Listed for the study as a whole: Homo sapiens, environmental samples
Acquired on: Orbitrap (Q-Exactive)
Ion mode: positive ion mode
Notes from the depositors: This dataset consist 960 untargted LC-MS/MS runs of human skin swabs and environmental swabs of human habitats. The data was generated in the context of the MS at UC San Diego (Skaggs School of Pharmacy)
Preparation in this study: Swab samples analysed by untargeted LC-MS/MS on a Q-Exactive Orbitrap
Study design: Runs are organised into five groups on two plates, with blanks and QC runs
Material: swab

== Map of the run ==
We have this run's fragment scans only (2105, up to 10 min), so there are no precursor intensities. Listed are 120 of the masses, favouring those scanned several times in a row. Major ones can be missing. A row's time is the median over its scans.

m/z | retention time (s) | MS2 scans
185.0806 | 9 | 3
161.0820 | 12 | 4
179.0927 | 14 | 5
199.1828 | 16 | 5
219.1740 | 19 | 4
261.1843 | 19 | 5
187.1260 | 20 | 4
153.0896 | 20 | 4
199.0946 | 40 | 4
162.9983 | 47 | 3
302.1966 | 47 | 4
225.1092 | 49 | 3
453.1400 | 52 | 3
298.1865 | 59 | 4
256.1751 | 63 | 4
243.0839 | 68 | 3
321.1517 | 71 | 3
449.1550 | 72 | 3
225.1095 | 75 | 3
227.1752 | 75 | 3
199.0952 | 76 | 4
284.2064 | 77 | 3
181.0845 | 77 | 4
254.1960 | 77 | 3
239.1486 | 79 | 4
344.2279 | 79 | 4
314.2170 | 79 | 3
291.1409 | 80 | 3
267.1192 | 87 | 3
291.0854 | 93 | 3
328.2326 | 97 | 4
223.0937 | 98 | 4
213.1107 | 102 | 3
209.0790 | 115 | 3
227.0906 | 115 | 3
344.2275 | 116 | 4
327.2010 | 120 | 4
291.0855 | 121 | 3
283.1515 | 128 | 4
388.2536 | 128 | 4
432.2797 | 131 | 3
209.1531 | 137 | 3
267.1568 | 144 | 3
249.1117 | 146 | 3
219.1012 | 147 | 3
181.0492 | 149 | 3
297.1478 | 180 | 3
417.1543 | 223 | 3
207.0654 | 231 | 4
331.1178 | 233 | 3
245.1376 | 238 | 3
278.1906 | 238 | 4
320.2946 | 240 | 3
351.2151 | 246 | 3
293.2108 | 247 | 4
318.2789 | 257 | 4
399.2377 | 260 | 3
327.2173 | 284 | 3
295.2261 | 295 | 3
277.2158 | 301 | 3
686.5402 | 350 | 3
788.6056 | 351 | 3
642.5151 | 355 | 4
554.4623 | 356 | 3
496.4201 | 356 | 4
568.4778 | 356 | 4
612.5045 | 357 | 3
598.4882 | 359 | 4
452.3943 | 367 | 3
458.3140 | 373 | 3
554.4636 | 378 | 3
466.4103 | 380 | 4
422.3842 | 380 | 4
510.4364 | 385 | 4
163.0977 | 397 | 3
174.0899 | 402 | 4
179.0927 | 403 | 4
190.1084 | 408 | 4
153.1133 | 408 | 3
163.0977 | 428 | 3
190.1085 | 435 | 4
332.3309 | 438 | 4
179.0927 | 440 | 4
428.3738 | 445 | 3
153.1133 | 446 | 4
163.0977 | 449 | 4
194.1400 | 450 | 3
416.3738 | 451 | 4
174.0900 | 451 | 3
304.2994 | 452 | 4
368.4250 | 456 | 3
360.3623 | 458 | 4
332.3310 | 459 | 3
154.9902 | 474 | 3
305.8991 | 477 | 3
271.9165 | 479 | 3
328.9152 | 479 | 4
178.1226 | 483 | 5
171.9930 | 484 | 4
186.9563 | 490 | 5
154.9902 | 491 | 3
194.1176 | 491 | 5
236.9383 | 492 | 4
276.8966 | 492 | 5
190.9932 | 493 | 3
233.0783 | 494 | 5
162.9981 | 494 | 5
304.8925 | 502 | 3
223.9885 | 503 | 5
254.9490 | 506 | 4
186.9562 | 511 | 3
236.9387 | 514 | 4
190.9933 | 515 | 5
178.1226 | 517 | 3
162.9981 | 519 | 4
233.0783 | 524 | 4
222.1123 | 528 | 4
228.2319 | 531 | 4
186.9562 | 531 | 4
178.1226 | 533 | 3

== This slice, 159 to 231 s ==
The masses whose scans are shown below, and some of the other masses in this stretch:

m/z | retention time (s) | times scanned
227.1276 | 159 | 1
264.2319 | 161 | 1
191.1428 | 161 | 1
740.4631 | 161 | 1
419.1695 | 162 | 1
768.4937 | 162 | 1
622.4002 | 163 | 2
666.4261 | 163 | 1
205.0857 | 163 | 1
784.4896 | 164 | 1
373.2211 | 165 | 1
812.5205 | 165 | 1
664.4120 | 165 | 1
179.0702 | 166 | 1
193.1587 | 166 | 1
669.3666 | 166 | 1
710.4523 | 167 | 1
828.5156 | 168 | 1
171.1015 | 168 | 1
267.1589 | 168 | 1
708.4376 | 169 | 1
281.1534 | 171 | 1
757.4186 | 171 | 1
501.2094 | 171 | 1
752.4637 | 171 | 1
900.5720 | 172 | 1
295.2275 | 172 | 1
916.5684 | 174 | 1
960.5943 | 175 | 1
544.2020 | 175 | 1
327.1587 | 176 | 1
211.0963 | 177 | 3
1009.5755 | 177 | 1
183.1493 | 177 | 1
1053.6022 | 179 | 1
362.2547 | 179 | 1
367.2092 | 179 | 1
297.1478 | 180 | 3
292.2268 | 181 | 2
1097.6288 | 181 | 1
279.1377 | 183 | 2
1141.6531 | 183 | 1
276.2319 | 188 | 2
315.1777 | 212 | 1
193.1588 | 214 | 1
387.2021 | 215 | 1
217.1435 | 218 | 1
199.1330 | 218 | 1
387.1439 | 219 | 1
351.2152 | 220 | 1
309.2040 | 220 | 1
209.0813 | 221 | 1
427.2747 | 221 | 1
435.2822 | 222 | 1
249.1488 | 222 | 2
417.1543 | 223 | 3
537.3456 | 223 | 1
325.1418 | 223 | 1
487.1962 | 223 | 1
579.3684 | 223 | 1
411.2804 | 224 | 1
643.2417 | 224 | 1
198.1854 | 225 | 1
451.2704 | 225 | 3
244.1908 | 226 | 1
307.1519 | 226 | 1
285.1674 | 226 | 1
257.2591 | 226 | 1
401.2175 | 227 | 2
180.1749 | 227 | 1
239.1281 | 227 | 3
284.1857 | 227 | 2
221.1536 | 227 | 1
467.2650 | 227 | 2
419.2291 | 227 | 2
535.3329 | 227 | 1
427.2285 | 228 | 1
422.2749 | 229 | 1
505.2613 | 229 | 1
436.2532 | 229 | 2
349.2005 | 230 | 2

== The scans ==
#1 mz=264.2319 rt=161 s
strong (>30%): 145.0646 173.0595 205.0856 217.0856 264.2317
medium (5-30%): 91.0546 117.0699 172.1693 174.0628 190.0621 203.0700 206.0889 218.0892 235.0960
Ion formula C17H30NO+; adduct and structure open. This scan alone may not settle the call. Some main peaks are unassigned, so the spectrum may be mixed.

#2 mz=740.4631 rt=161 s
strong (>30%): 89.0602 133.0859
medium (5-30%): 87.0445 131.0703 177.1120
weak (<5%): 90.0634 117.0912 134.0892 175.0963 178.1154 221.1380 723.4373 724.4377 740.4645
Likely HO-PEG16-OH, OCCOCCOCCOCCOCCOCCOCCOCCOCCOCCOCCOCCOCCOCCOCCOCCO (C32H66O17, [M+NH4]+). (p = 0.84).
Fragment ions: 87.0445: C4H7O2+ | 89.0602: C4H9O2+ from *CCOCCO | 131.0703: C6H11O3+ | 177.1120: C8H17O4+ from *CCOCCOCCOCCO | 740.4645: precursor
Structure candidates for C32H66O17 [M+NH4]+, most likely first: HO-PEG16-OH, OCCOCCOCCOCCOCCOCCOCCOCCOCCOCCOCCOCCOCCOCCOCCOCCO (0.84) | not listed (0.16)

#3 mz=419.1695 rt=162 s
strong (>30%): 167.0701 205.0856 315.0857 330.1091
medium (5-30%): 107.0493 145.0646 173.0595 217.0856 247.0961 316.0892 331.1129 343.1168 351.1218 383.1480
[M+H]+ of C22H26O8; probably syringaresinol, COc1cc(C2OCC3C(c4cc(OC)c(O)c(OC)c4)OCC23)cc(OC)c1O or a near isomer. (p = 0.80).
Fragment ions: 107.0493: C7H7O+ | 145.0646: C10H9O+ | 167.0701: C9H11O3+ | 173.0595: C11H9O2+ | 205.0856: C12H13O3+ | 217.0856: C13H13O3+ | 247.0961: C14H15O4+ | 315.0857: C17H15O6+ | 330.1091: C18H18O6+• | 343.1168: C19H19O6+ | 351.1218: C21H19O5+ | 383.1480: C22H23O6+
Structure candidates for C22H26O8 [M+H]+, most likely first: syringaresinol, COc1cc(C2OCC3C(c4cc(OC)c(O)c(OC)c4)OCC23)cc(OC)c1O (0.44) | not listed (0.56)

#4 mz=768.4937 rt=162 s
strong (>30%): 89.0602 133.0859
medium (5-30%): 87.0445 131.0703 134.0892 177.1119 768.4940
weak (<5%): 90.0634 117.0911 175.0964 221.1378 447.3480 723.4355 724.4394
Likely formula C34H70O17 ([M+NH4]+, ion C34H74NO17+). (p = 0.90). Likely class: Organooxygen compounds.
Fragment ions: 87.0445: C4H7O2+ | 89.0602: C4H9O2+ | 131.0703: C6H11O3+ | 175.0964: C8H15O4+ | 177.1119: C8H17O4+ | 723.4355: C32H67O17+ | 768.4940: precursor
Structure candidates for C34H70O17 [M+NH4]+, most likely first: CCC(CO)(COCCOCCOCCOCCOCCOCCOCCO)COCCOCCOCCOCCOCCOCCOCCO (in silico) (0.07) | CCC(COCCOCCOCCOCCO)(COCCOCCOCCOCCOCCO)COCCOCCOCCOCCOCCO (in silico) (0.04) | not listed (0.89)

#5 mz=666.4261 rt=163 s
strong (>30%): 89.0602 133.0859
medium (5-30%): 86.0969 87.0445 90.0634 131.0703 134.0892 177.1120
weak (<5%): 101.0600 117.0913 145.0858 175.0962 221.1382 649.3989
Likely formula C29H60O15 ([M+NH4]+, ion C29H64NO15+). (p = 0.82). Likely class: Organooxygen compounds.
Fragment ions: 87.0445: C4H7O2+ | 89.0602: C4H9O2+ | 131.0703: C6H11O3+ | 177.1120: C8H17O4+
Structure candidates for C29H60O15 [M+NH4]+, most likely first: COCCOCCOCCOCCOCCOCCOCCOCCOCCOCCOCCOCCOCCOCCO (0.16) | OCCOCCOCCOCCOCCOCCOCCCOCCOCCOCCOCCOCCOCCOCCO (in silico) (0.06) | not listed (0.78)

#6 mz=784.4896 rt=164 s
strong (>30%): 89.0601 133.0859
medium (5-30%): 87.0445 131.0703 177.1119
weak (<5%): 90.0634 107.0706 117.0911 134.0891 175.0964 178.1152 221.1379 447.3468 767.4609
Likely HO-PEG17-OH, OCCOCCOCCOCCOCCOCCOCCOCCOCCOCCOCCOCCOCCOCCOCCOCCOCCO (C34H70O18, [M+NH4]+). (p = 0.87). Likely class: Organooxygen compounds.
Fragment ions: 87.0445: C4H7O2+ | 89.0601: C4H9O2+ from *CCOCCO | 131.0703: C6H11O3+ | 175.0964: C8H15O4+ | 177.1119: C8H17O4+ from *CCOCCOCCOCCO
Structure candidates for C34H70O18 [M+NH4]+, most likely first: HO-PEG17-OH, OCCOCCOCCOCCOCCOCCOCCOCCOCCOCCOCCOCCOCCOCCOCCOCCOCCO (0.87) | not listed (0.13)

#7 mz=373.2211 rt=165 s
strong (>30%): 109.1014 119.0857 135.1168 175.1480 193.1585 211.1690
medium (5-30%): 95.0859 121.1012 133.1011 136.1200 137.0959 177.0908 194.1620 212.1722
Likely formula C19H32O7 ([M+H]+, ion C19H33O7+). (p = 0.98). Likely class: Fatty Acyls.
Fragment ions: 95.0859: C7H11+ | 109.1014: C8H13+ | 119.0857: C9H11+ | 121.1012: C9H13+ | 135.1168: C10H15+ | 137.0959: C9H13O+ | 175.1480: C13H19+ | 177.0908: C11H13O2+ | 193.1585: C13H21O+ | 211.1690: C13H23O2+
Structure candidates for C19H32O7 [M+H]+, most likely first: CC1=CC(=O)CC(C)(C)C1CCC(C)OC1OC(CO)C(O)C(O)C1O (0.12) | not listed (0.88)

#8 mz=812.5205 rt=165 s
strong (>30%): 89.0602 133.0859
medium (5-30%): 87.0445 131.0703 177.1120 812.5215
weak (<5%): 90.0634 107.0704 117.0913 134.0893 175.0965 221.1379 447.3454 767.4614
Likely formula C36H74O18 ([M+NH4]+, ion C36H78NO18+). (p = 0.89).
Fragment ions: 87.0445: C4H7O2+ | 89.0602: C4H9O2+ | 131.0703: C6H11O3+ | 175.0965: C8H15O4+ | 177.1120: C8H17O4+ | 812.5215: precursor

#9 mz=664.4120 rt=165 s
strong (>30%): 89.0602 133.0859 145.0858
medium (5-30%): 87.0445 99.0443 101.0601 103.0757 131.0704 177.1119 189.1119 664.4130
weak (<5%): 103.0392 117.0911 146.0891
Likely formula C29H58O15 ([M+NH4]+, ion C29H62NO15+). (p = 0.77).
Fragment ions: 87.0445: C4H7O2+ | 89.0602: C4H9O2+ | 99.0443: C5H7O2+ | 101.0601: C5H9O2+ | 103.0757: C5H11O2+ | 131.0704: C6H11O3+ | 145.0858: C7H13O3+ | 177.1119: C8H17O4+ | 189.1119: C9H17O4+ | 664.4130: precursor
Structure candidates for C29H58O15 [M+NH4]+, most likely first: CCOC(=O)CCOCCOCCOCCOCCOCCOCCOCCOCCOCCOCCOCCOCCO (0.48) | OCCOCCOCCOCCOCCOCCOCCOCCOCCOCCOCCOCCOCCOCC1CO1 (0.06) | CC1(C)OCC(COCOCCOCCOCCOCCOCCOCCOCCOCCOCCOCCOCCO)O1 (0.04) | not listed (0.42)

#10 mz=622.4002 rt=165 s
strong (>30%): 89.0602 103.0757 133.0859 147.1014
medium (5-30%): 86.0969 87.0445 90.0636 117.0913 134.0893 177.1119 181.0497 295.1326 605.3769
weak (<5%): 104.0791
[M+NH4]+ of C27H56O14; best candidate, uncertain: COCCOCCOCCOCCOCCOCCOCCOCCOCCOCCOCCOCCOCCO. (p = 0.65).
Fragment ions: 87.0445: C4H7O2+ | 89.0602: C4H9O2+ | 103.0757: C5H11O2+ | 117.0913: C6H13O2+ | 147.1014: C7H15O3+ | 177.1119: C8H17O4+ | 181.0497: C9H9O4+ | 295.1326: C19H19O3+ | 605.3769: C27H57O14+
Structure candidates for C27H56O14 [M+NH4]+, most likely first: COCCOCCOCCOCCOCCOCCOCCOCCOCCOCCOCCOCCOCCO (0.65) | not listed (0.35)

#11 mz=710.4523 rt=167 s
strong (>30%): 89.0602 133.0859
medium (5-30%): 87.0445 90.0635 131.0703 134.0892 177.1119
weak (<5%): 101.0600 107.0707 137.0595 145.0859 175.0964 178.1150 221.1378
Likely formula C31H64O16 ([M+NH4]+, ion C31H68NO16+). (p = 0.85).
Fragment ions: 87.0445: C4H7O2+ | 89.0602: C4H9O2+ | 131.0703: C6H11O3+ | 175.0964: C8H15O4+ | 177.1119: C8H17O4+
Structure candidates for C31H64O16 [M+NH4]+, most likely first: COCCOCCOCCOCCOCCOCCOCCOCCOCCOCCOCCOCCOCCOCCOCCO (0.15) | OCCOCCOCCOCCOCCOCCOCCCOCCOCCOCCOCCOCCOCCOCCOCCO (in silico) (0.03) | CC(COCCOCCOCCOCCOCCOCCOCCO)OCCOCCOCCOCCOCCOCCOCCO (in silico) (0.03) | OCCOCCOCCOCCOCCOCCOCCOCCCOCCOCCOCCOCCOCCOCCOCCO (in silico) (0.03) | not listed (0.76)

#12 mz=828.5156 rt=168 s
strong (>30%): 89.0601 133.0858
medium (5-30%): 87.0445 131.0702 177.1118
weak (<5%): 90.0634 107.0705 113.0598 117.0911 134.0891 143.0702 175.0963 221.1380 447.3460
Likely OCCOCCOCCOCCOCCOCCOCCOCCOCCOCCOCCOCCOCCOCCOCCOCCOCCOCCO (C36H74O19, [M+NH4]+). (p = 0.70).
Fragment ions: 87.0445: C4H7O2+ | 89.0601: C4H9O2+ from *CCOCCO | 131.0702: C6H11O3+ | 177.1118: C8H17O4+ from *CCOCCOCCOCCO
Structure candidates for C36H74O19 [M+NH4]+, most likely first: OCCOCCOCCOCCOCCOCCOCCOCCOCCOCCOCCOCCOCCOCCOCCOCCOCCOCCO (0.70) | not listed (0.30)

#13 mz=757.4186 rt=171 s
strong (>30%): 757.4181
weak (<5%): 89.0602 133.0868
Likely formula C33H66O17 ([M+Na]+, ion C33H66NaO17+). Another ion of the same compound would help confirm this. (p = 0.91).
Fragment ions: 89.0602: C4H9O2+ | 757.4181: precursor

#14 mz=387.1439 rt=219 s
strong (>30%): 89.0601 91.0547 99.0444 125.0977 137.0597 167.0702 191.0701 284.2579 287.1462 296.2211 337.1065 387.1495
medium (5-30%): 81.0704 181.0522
Candidate ion formulas, none certain: C21H23O7+ 0.64. If right, neutral C21H22O7, [M+H]+. Under C21H23O7+: fragment formulas: 337.1065 C20H17O5+, 191.0701 C11H11O3+, 167.0702 C9H11O3+, 137.0597 C8H9O2+, 99.0444 C5H7O2+, 91.0547 C7H7+, 89.0601 C4H9O2+, 81.0704 C6H9+. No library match.

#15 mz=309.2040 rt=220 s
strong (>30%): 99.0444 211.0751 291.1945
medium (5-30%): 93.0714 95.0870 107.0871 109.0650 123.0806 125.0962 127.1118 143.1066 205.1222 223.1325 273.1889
Likely formula C18H28O4 ([M+H]+, ion C18H29O4+). (p = 0.79).
Fragment ions: 99.0444: C5H7O2+ | 109.0650: C7H9O+ | 123.0806: C8H11O+ | 125.0962: C8H13O+ | 127.1118: C8H15O+ | 143.1066: C8H15O2+ | 205.1222: C13H17O2+ | 223.1325: C13H19O3+ | 291.1945: C18H27O3+

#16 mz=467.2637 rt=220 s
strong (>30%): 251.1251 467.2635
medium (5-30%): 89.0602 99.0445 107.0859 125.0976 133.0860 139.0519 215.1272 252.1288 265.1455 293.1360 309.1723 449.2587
Best ion formula, uncertain: C25H39O8+. This scan alone may not settle the call.

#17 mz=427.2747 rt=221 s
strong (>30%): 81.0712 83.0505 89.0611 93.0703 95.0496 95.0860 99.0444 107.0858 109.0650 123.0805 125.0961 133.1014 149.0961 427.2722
Small ions: 123.0805 C8H11O+, 109.0650 C7H9O+, 107.0858 C8H11+, 99.0444 C5H7O2+, 95.0860 C7H11+, 95.0496 C6H7O+, 93.0703 C7H9+. No formula scored well. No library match.

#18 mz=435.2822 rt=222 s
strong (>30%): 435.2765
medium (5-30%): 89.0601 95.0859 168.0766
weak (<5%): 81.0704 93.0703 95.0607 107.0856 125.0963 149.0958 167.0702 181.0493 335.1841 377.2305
Small ions: 168.0766 C7H10N3O2+, 125.0963 C8H13O+, 107.0856 C8H11+, 95.0859 C7H11+, 95.0607 C5H7N2+, 93.0703 C7H9+, 89.0601 C4H9O2+, 81.0704 C6H9+. Commonly read as 89.0601 (polyethylene glycol unit), though other structures fit. Candidate ion formulas, none certain: C22H40N2NaO5+ 0.14. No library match.

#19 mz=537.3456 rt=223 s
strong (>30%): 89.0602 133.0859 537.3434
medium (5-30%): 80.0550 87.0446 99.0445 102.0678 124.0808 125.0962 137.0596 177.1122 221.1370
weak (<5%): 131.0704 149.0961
Small ions: 131.0704 C6H11O3+, 125.0962 C8H13O+, 99.0445 C5H7O2+, 89.0602 C4H9O2+, 87.0446 C4H7O2+. Commonly read as 89.0602 (polyethylene glycol unit), though other structures fit. No formula scored well. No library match.

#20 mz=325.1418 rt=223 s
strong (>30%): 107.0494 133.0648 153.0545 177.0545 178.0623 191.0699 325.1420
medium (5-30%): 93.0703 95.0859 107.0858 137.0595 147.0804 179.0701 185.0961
Best ion formula, uncertain: C20H21O4+. This scan alone may not settle the call. (p = 0.77).
Fragment ions: 93.0703: C7H9+ | 95.0859: C7H11+ | 107.0494: C7H7O+ | 107.0858: C8H11+ | 133.0648: C9H9O+ | 137.0595: C8H9O2+ | 147.0804: C10H11O+ | 153.0545: C8H9O3+ | 177.0545: C10H9O3+ | 178.0623: C10H10O3+• | 179.0701: C10H11O3+ | 185.0961: C13H13O+ | 191.0699: C11H11O3+ | 325.1420: precursor

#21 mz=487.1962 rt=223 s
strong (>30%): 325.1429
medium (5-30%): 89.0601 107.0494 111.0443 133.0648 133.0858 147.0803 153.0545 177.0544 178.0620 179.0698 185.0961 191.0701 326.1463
Best ion formula, uncertain: C26H31O9+. This scan alone may not settle the call. (p = 0.73).
Fragment ions: 89.0601: C4H9O2+ | 107.0494: C7H7O+ | 111.0443: C6H7O2+ | 133.0648: C9H9O+ | 147.0803: C10H11O+ | 153.0545: C8H9O3+ | 177.0544: C10H9O3+ | 178.0620: C10H10O3+• | 179.0698: C10H11O3+ | 185.0961: C13H13O+ | 191.0701: C11H11O3+ | 325.1429: C20H21O4+

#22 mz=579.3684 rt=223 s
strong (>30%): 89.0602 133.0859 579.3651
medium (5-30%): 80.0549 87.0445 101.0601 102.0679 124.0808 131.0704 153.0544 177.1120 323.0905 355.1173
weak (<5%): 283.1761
Small ions: 131.0704 C6H11O3+, 101.0601 C5H9O2+, 89.0602 C4H9O2+, 87.0445 C4H7O2+. Commonly read as 89.0602 (polyethylene glycol unit), though other structures fit. No formula scored well. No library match.

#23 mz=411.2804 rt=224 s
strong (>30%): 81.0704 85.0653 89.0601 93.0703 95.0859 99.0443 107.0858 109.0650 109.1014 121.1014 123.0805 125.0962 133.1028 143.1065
Small ions: 125.0962 C8H13O+, 123.0805 C8H11O+, 121.1014 C9H13+, 109.1014 C8H13+, 109.0650 C7H9O+, 107.0858 C8H11+, 99.0443 C5H7O2+, 95.0859 C7H11+, 93.0703 C7H9+, 89.0601 C4H9O2+, 85.0653 C5H9O+, 81.0704 C6H9+. Commonly read as 89.0601 (polyethylene glycol unit), though other structures fit. No formula scored well. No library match.

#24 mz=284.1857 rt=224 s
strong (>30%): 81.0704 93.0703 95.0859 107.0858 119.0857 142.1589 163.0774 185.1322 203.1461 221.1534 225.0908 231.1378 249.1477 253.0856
Ion formula C15H26NO4+; adduct and structure open. (p = 0.99).
Fragment ions: 81.0704: C6H9+ | 93.0703: C7H9+ | 95.0859: C7H11+ | 107.0858: C8H11+ | 119.0857: C9H11+ | 185.1322: C14H17+ | 221.1534: C14H21O2+ | 231.1378: C15H19O2+ | 249.1477: C15H21O3+

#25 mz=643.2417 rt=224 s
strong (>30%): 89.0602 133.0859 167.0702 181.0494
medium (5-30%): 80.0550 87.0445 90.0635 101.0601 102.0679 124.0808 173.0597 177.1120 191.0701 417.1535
Small ions: 101.0601 C5H9O2+, 89.0602 C4H9O2+, 87.0445 C4H7O2+. Commonly read as 89.0602 (polyethylene glycol unit), though other structures fit. No formula scored well. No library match.

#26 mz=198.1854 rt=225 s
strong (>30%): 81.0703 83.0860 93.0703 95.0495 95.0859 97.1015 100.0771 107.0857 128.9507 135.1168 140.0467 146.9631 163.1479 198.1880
Precursor loses H2O + NH3 to 163.1479. Small ions: 97.1015 C7H13+, 95.0859 C7H11+, 83.0860 C6H11+, 81.0703 C6H9+. No formula scored well. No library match.

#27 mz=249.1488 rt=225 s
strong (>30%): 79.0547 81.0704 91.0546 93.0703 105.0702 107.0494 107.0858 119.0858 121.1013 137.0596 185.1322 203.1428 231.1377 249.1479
Ion formula C15H21O3+; adduct and structure open. (p = 1.00).
Fragment ions: 79.0547: C6H7+ | 81.0704: C6H9+ | 91.0546: C7H7+ | 93.0703: C7H9+ | 105.0702: C8H9+ | 107.0494: C7H7O+ | 107.0858: C8H11+ | 119.0858: C9H11+ | 121.1013: C9H13+ | 137.0596: C8H9O2+ | 185.1322: C14H17+ | 203.1428: C14H19O+ | 231.1377: C15H19O2+ | 249.1479: precursor

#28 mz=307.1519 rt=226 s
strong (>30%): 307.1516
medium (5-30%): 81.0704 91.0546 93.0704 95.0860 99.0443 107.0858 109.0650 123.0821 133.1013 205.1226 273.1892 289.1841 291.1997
Likely formula C15H24O5 ([M+Na]+, ion C15H24NaO5+). This scan alone may not settle the call. (p = 0.83).
Fragment ions: 81.0704: C6H9+ | 91.0546: C7H7+ | 93.0704: C7H9+ | 95.0860: C7H11+ | 99.0443: C5H7O2+ | 107.0858: C8H11+ | 109.0650: C7H9O+ | 205.1226: C13H17O2+ | 307.1516: precursor

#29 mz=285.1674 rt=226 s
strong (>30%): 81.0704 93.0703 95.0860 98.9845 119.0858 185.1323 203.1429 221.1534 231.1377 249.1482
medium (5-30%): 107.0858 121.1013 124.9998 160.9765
Likely formula C15H24O5 ([M+H]+, ion C15H25O5+). (p = 0.85).
Fragment ions: 81.0704: C6H9+ | 93.0703: C7H9+ | 95.0860: C7H11+ | 107.0858: C8H11+ | 119.0858: C9H11+ | 121.1013: C9H13+ | 185.1323: C14H17+ | 203.1429: C14H19O+ | 221.1534: C14H21O2+ | 231.1377: C15H19O2+ | 249.1482: C15H21O3+

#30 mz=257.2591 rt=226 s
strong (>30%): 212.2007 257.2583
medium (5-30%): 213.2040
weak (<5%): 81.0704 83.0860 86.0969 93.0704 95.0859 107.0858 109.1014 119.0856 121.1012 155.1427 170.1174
Likely N-[3-(dimethylamino)propyl]decanamide, CCCCCCCCCC(=O)NCCCN(C)C (C15H32N2O, [M+H]+). (p = 0.79). Likely class: Fatty Acyls.
Fragment ions: 212.2007: C13H26NO+ | 257.2583: precursor
Structure candidates for C15H32N2O [M+H]+, most likely first: N-[3-(dimethylamino)propyl]decanamide, CCCCCCCCCC(=O)NCCCN(C)C (0.79) | not listed (0.21)

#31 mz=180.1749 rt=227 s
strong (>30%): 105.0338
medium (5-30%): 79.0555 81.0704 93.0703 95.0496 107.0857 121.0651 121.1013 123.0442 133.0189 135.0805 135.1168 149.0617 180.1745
Ion formula C12H22N+; adduct and structure open. Possibly formed in the source. Some main peaks are unassigned, so the spectrum may be mixed.

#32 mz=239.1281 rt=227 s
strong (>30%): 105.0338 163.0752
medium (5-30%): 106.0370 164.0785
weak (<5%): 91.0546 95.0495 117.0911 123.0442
Likely formula C13H18O4 ([M+H]+, ion C13H19O4+). (p = 0.97). Likely class: Benzene and substituted derivatives.
Fragment ions: 105.0338: C7H5O+ | 163.0752: C10H11O2+

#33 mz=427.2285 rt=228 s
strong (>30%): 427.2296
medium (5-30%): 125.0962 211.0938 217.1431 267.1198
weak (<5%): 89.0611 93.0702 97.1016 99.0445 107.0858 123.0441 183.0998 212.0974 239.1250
Best ion formula, uncertain: C20H36NaO8+.
Fragment ions: 93.0702: C7H9+ | 97.1016: C7H13+ | 99.0445: C5H7O2+ | 107.0858: C8H11+ | 123.0441: C7H7O2+ | 125.0962: C8H13O+ | 183.0998: C8H16NaO3+ | 211.0938: C9H16NaO4+ | 217.1431: C11H21O4+ | 239.1250: C11H20NaO4+ | 267.1198: C12H20NaO5+ | 427.2296: precursor

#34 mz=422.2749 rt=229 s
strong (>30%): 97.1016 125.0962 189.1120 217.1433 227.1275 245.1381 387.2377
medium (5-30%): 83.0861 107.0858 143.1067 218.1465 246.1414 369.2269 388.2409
Best ion formula, uncertain: C20H40NO8+.
Fragment ions: 83.0861: C6H11+ | 97.1016: C7H13+ | 107.0858: C8H11+ | 125.0962: C8H13O+ | 143.1067: C8H15O2+ | 189.1120: C9H17O4+ | 217.1433: C11H21O4+ | 227.1275: C12H19O4+ | 245.1381: C12H21O5+ | 369.2269: C20H33O6+ | 387.2377: C20H35O7+

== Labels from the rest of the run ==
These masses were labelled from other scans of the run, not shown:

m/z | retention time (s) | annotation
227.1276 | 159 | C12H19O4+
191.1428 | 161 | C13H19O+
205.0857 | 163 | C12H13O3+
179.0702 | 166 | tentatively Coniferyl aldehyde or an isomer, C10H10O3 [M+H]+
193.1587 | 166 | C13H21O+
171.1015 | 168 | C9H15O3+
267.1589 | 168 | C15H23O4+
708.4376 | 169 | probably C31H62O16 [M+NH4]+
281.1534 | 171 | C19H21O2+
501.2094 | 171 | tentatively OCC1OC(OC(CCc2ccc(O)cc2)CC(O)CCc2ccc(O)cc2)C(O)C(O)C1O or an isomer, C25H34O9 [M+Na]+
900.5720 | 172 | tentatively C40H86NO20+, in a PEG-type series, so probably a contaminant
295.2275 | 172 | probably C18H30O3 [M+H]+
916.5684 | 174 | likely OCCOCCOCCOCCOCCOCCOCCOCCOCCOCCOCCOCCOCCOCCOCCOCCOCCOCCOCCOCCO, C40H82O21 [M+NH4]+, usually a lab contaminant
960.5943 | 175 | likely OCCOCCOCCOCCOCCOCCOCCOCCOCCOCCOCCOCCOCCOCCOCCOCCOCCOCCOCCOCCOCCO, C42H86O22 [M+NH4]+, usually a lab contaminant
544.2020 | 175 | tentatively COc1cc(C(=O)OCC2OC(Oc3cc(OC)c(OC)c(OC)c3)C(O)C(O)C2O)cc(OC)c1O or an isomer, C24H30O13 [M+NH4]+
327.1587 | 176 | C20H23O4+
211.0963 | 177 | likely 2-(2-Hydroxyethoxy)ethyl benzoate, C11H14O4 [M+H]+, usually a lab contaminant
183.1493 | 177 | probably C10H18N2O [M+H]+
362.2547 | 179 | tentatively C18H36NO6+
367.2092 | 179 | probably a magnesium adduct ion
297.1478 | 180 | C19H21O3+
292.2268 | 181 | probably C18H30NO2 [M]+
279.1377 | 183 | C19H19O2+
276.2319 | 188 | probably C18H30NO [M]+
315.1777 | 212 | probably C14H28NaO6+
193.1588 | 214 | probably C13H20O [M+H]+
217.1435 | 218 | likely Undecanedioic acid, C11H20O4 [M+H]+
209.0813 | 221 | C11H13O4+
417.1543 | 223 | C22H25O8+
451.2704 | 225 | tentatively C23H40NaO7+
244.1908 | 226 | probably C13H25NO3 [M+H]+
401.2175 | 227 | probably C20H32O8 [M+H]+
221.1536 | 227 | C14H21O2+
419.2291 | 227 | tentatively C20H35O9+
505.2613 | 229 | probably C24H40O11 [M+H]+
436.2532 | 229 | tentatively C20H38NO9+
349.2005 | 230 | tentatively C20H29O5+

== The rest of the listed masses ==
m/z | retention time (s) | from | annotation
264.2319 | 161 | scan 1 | probably C17H30NO+ (the spectrum may be mixed)
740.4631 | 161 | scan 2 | likely HO-PEG16-OH, C32H66O17 [M+NH4]+, usually a lab contaminant
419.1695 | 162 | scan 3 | likely syringaresinol or an isomer, C22H26O8 [M+H]+
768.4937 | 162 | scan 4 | probably C34H70O17 [M+NH4]+, in a PEG-type series, so probably a contaminant
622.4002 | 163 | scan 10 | tentatively COCCOCCOCCOCCOCCOCCOCCOCCOCCOCCOCCOCCOCCO, C27H56O14 [M+NH4]+, usually a lab contaminant
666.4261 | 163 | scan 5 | probably C29H60O15 [M+NH4]+, in a PEG-type series, so probably a contaminant
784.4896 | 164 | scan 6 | likely HO-PEG17-OH, C34H70O18 [M+NH4]+, usually a lab contaminant
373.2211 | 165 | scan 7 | probably C19H32O7 [M+H]+
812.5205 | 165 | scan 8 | probably C36H74O18 [M+NH4]+, in a PEG-type series, so probably a contaminant
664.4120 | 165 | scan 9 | probably C29H58O15 [M+NH4]+
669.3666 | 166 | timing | probably [M+Na]+ of the molecule that gives 664.4120 (C29H58O15)
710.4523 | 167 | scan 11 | probably C31H64O16 [M+NH4]+, in a PEG-type series, so probably a contaminant
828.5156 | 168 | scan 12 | likely OCCOCCOCCOCCOCCOCCOCCOCCOCCOCCOCCOCCOCCOCCOCCOCCOCCOCCO, C36H74O19 [M+NH4]+, usually a lab contaminant
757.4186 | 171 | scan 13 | probably C33H66O17 [M+Na]+
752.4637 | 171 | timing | probably [M+NH4]+ of the molecule that gives 757.4186 (C33H66O17)
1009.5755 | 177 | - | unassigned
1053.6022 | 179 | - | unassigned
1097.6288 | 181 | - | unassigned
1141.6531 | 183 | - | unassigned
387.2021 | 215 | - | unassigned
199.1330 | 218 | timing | probably [M+H-H2O]+ of the molecule that gives 217.1435 (likely Undecanedioic acid)
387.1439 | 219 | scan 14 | unassigned
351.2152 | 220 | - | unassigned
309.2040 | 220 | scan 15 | probably C18H28O4 [M+H]+
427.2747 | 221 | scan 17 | unassigned
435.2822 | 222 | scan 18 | unassigned
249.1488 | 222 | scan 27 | C15H21O3+
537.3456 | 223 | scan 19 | unassigned
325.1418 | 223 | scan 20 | tentatively C20H21O4+
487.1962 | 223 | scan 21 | tentatively C26H31O9+
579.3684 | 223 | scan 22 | unassigned
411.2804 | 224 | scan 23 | unassigned
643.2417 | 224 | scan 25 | unassigned
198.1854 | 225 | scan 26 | unassigned
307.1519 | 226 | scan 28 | probably C15H24O5 [M+Na]+
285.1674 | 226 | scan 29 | probably C15H24O5 [M+H]+
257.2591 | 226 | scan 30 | likely N-[3-(dimethylamino)propyl]decanamide, C15H32N2O [M+H]+, usually a lab contaminant
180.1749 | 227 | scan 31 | probably C12H22N+ (the spectrum may be mixed)
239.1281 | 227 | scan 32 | probably C13H18O4 [M+H]+
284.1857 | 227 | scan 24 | C15H26NO4+
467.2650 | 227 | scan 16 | tentatively C25H39O8+
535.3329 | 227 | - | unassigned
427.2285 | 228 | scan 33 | tentatively C20H36NaO8+
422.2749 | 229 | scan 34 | tentatively C20H40NO8+

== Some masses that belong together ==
- At 165 s, 2 masses probably come from one molecule, C29H58O15: 664.4120 [M+NH4]+ and 669.3666 [M+Na]+.
- At 171 s, 2 masses probably come from one molecule, C33H66O17: 757.4186 [M+Na]+ and 752.4637 [M+NH4]+.
- At 218 s, 2 masses probably come from one molecule, likely Undecanedioic acid (C11H20O4): 217.1435 [M+H]+ and 199.1330 [M+H-H2O]+.